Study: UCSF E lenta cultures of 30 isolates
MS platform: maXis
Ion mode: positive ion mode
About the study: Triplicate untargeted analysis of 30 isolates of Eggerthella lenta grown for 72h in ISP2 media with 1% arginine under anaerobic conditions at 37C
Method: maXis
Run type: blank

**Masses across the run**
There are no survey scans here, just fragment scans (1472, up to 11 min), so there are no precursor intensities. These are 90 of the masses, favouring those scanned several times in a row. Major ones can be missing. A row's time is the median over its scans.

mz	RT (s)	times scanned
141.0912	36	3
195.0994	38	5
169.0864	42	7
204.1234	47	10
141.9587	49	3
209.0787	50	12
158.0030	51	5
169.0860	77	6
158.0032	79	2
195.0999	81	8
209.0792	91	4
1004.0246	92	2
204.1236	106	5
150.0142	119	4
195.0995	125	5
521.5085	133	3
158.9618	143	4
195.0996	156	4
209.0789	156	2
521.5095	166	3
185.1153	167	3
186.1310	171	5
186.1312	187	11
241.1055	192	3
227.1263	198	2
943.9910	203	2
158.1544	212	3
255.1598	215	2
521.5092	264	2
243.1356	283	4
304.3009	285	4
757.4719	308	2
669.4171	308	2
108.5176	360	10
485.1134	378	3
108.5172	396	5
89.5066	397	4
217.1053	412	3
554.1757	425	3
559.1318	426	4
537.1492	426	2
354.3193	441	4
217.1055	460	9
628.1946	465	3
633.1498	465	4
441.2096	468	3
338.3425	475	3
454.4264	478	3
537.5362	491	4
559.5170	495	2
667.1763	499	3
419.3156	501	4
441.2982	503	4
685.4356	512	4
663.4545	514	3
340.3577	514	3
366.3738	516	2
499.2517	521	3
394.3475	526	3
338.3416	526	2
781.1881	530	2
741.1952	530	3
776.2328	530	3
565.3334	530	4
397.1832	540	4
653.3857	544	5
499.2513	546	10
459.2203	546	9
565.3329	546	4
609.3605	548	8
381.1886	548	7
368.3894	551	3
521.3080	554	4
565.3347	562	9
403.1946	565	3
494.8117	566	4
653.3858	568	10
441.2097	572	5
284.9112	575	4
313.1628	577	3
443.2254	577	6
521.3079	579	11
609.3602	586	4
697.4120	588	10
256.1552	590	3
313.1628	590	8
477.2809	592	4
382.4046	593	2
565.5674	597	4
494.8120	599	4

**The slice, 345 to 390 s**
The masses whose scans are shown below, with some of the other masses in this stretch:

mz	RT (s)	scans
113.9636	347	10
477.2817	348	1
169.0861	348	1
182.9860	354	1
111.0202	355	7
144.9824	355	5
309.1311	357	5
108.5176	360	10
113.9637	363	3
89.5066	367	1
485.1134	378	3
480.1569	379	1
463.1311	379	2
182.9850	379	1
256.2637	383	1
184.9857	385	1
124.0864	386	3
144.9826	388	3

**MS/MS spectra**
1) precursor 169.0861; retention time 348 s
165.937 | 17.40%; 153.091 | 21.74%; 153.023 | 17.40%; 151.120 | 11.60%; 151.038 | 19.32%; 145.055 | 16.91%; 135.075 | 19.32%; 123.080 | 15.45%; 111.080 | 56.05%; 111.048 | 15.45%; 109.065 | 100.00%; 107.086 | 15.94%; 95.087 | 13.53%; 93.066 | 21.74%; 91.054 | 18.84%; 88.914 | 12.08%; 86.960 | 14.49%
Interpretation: Composition C9H13O3+; not identified further. Confidence 0.99.
Peak assignments:
- 91.054 C7H7+ loss of C2H6O3
- 107.086 C8H11+ loss of CH2O3
- 109.065 C7H9O+ loss of C2H4O2
- 111.080 C7H11O+ loss of C2H2O2
- 123.080 C8H11O+ loss of CH2O2

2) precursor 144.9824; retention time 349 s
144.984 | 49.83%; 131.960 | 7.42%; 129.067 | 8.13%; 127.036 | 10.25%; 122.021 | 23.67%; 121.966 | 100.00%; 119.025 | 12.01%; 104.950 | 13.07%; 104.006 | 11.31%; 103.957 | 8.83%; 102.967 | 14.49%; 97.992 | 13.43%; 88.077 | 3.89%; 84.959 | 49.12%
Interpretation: Likely inorganic or metal-containing ion. A better scan would help confirm this. Confidence 0.78.

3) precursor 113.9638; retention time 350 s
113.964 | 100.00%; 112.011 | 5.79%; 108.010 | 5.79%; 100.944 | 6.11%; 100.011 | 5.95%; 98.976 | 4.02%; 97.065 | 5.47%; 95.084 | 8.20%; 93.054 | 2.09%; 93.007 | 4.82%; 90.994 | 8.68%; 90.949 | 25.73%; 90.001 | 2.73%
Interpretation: Unknown.

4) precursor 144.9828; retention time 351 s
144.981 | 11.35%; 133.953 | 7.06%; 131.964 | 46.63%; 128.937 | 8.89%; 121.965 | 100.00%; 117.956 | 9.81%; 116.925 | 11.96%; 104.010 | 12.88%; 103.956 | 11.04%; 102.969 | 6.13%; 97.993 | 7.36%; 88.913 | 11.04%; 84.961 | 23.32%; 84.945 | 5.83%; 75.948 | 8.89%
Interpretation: Likely inorganic or metal-containing ion. Confidence 0.80.

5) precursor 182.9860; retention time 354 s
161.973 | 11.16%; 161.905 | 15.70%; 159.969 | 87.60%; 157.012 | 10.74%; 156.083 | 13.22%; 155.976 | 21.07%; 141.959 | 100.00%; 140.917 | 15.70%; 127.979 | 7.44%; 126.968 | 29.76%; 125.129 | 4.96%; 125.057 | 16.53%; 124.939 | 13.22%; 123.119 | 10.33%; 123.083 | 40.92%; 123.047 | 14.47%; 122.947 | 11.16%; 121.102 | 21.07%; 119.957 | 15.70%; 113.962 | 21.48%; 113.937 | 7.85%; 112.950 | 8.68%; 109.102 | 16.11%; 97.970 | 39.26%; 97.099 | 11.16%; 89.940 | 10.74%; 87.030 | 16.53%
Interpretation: Likely inorganic or metal-containing ion. Confidence 0.65.

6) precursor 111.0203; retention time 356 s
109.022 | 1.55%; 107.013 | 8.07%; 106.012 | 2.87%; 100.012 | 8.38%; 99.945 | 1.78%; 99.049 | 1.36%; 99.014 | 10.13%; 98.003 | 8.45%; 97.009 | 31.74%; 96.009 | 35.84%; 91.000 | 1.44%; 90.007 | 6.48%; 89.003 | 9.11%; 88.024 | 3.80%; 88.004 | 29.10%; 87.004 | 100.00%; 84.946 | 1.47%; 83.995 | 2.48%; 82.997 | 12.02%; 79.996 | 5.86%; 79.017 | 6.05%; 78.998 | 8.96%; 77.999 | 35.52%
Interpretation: Low-mass fragments fit 96.009 C4H2NO2+.

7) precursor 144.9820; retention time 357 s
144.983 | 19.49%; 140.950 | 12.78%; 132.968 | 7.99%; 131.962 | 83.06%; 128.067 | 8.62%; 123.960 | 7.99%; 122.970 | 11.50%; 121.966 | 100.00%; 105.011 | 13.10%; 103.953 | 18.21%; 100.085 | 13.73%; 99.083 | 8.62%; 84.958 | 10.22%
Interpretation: Probably not a sample metabolite as such: iron adduct ion, FeC3H7NO2+. Confidence 0.95.

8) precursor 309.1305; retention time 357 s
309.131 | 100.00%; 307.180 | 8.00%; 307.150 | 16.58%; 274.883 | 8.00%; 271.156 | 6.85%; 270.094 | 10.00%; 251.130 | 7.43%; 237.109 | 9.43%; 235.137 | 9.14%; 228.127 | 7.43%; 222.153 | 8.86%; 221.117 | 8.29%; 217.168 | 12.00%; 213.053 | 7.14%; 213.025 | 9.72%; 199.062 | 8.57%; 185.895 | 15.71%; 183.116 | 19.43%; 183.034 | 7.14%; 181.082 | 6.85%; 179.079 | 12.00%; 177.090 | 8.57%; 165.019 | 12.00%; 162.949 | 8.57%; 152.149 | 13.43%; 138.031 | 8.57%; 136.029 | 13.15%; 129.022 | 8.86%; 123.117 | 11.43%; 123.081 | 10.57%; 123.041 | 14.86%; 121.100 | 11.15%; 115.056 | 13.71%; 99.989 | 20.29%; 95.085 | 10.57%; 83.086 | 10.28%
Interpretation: Tentative composition C11H21N2O8+. This spectrum alone may not be enough to confirm it.

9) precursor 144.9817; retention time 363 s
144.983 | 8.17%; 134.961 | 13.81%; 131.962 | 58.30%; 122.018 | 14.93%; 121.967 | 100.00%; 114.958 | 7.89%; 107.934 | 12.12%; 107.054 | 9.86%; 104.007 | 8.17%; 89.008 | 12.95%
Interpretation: Likely inorganic or metal-containing ion. Confidence 0.80.

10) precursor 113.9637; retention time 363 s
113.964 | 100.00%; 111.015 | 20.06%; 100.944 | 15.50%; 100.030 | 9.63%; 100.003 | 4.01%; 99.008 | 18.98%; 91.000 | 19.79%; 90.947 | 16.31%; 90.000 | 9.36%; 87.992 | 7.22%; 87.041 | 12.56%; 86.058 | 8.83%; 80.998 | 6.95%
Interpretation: Unassigned.

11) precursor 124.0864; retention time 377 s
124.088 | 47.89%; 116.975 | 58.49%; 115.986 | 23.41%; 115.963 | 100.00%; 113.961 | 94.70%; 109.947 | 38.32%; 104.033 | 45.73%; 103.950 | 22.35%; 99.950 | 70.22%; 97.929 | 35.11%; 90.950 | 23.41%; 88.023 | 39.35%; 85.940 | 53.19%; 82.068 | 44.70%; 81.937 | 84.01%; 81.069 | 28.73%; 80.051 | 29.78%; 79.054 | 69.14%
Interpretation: Tentative composition C6H10N3+. This spectrum alone may not be enough to confirm it. Much of the strong signal is not assigned to this ion.

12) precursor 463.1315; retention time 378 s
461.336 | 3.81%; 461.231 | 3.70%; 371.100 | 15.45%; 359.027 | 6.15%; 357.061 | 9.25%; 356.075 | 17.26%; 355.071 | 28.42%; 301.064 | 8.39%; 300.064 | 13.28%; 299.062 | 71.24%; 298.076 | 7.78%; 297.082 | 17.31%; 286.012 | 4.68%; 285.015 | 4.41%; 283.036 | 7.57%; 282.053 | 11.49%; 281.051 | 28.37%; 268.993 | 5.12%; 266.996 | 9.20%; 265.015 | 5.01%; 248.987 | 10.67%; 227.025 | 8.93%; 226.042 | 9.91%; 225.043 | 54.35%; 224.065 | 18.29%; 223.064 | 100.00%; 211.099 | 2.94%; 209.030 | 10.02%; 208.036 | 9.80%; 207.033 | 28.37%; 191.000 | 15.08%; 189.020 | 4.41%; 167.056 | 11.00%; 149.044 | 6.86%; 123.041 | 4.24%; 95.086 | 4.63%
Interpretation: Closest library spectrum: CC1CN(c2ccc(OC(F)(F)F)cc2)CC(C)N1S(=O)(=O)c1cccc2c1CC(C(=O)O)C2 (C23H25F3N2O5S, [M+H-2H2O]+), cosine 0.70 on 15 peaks; too weak to name it.

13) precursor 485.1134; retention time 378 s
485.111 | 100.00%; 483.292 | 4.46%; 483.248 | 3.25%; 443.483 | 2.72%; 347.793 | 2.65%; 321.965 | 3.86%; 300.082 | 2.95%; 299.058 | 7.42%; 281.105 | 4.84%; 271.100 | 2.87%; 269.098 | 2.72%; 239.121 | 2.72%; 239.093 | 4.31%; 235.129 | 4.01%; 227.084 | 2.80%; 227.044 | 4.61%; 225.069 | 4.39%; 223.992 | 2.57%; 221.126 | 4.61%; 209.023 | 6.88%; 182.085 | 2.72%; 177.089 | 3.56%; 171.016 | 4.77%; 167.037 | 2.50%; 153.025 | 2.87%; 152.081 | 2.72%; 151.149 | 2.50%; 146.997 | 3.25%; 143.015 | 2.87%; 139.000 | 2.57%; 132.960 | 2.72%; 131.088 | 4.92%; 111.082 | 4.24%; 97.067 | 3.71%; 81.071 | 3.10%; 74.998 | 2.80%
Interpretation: Tentative composition C23H21F3N2NaO3S+. This ion alone may not settle the call. Confidence 0.75.
Peak assignments:
- 81.071 C6H9+
- 131.088 C7H15S+
- 151.149 C11H19+
- 182.085 C6H16NO3S+
- 485.111 precursor

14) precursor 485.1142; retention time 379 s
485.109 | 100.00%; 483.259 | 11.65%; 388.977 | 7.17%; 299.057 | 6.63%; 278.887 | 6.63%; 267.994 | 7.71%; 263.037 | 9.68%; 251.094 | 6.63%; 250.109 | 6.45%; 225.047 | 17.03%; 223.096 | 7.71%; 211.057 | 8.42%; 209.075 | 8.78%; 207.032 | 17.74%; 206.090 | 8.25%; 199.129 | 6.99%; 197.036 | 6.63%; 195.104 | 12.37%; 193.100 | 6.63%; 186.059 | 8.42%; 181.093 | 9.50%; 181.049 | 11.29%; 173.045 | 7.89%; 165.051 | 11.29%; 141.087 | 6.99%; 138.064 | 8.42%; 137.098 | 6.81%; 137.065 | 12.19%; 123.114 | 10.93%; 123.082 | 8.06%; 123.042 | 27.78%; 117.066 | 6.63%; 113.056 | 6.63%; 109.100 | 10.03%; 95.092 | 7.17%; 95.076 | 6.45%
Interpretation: Low-mass fragments fit 123.082 C8H11O+, 117.066 C4H9N2O2+.

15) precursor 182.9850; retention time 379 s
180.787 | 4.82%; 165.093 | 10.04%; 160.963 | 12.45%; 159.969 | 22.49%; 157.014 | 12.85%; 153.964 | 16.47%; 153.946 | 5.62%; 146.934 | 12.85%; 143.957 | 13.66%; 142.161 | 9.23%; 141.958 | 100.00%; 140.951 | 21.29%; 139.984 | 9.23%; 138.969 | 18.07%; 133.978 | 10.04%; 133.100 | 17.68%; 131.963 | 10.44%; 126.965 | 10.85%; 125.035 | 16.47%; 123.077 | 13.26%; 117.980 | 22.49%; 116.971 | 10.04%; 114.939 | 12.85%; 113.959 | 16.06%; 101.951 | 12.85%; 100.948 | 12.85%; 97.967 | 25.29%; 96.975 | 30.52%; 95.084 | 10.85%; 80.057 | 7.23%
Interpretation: Likely inorganic or metal-containing ion. Confidence 0.65.

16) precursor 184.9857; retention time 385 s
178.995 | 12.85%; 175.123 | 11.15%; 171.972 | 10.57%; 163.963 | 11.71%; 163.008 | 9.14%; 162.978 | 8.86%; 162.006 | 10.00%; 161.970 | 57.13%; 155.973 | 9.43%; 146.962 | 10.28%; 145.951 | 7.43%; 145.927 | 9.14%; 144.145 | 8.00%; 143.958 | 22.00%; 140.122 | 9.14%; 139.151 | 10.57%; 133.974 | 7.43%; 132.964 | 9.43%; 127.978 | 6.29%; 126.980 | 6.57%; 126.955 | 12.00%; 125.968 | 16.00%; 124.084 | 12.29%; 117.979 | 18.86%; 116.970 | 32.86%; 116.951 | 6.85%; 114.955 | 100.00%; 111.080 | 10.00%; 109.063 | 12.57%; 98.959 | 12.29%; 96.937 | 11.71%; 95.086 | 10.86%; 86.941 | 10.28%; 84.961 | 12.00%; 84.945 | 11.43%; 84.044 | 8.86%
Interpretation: Likely inorganic or metal-containing ion. Confidence 0.65.

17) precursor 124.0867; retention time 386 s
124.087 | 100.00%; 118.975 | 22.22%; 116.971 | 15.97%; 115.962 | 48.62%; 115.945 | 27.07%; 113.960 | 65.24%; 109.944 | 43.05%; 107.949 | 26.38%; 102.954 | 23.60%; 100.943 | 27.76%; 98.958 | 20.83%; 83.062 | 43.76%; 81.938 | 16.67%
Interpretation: Tentative composition C6H10N3+. A better scan would help confirm this. Much of the strong signal is not assigned to this ion.

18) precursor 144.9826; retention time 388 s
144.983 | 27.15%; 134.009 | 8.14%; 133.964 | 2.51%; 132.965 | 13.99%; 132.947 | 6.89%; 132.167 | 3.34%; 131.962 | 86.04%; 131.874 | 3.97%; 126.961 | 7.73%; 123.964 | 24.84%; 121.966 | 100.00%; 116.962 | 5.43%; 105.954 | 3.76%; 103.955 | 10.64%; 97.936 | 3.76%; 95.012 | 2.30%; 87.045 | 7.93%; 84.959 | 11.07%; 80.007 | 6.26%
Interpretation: Likely inorganic or metal-containing ion. Confidence 0.80.

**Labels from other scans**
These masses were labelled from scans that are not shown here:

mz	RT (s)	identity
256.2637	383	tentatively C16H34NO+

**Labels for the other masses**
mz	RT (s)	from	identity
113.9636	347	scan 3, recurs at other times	unassigned (perhaps background, or a peak's tail)
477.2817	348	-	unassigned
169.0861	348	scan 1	C9H13O3+
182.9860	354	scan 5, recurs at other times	probably an inorganic or metal-containing ion (perhaps background, or a peak's tail)
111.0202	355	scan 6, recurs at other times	unassigned (perhaps background, or a peak's tail)
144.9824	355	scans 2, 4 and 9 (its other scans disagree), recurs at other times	probably an inorganic or metal-containing ion (perhaps background, or a peak's tail)
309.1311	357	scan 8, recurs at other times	tentatively C11H21N2O8+ (perhaps background, or a peak's tail)
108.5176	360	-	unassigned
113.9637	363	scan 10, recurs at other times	unassigned (perhaps background, or a peak's tail)
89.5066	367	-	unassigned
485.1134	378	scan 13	tentatively C23H21F3N2NaO3S+
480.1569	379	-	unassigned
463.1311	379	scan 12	unassigned
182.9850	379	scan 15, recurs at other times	probably an inorganic or metal-containing ion (perhaps background, or a peak's tail)
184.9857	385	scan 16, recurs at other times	probably an inorganic or metal-containing ion (perhaps background, or a peak's tail)
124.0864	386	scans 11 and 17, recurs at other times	tentatively C6H10N3+ (the spectrum may be mixed) (perhaps background, or a peak's tail)
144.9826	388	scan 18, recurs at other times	probably an inorganic or metal-containing ion (perhaps background, or a peak's tail)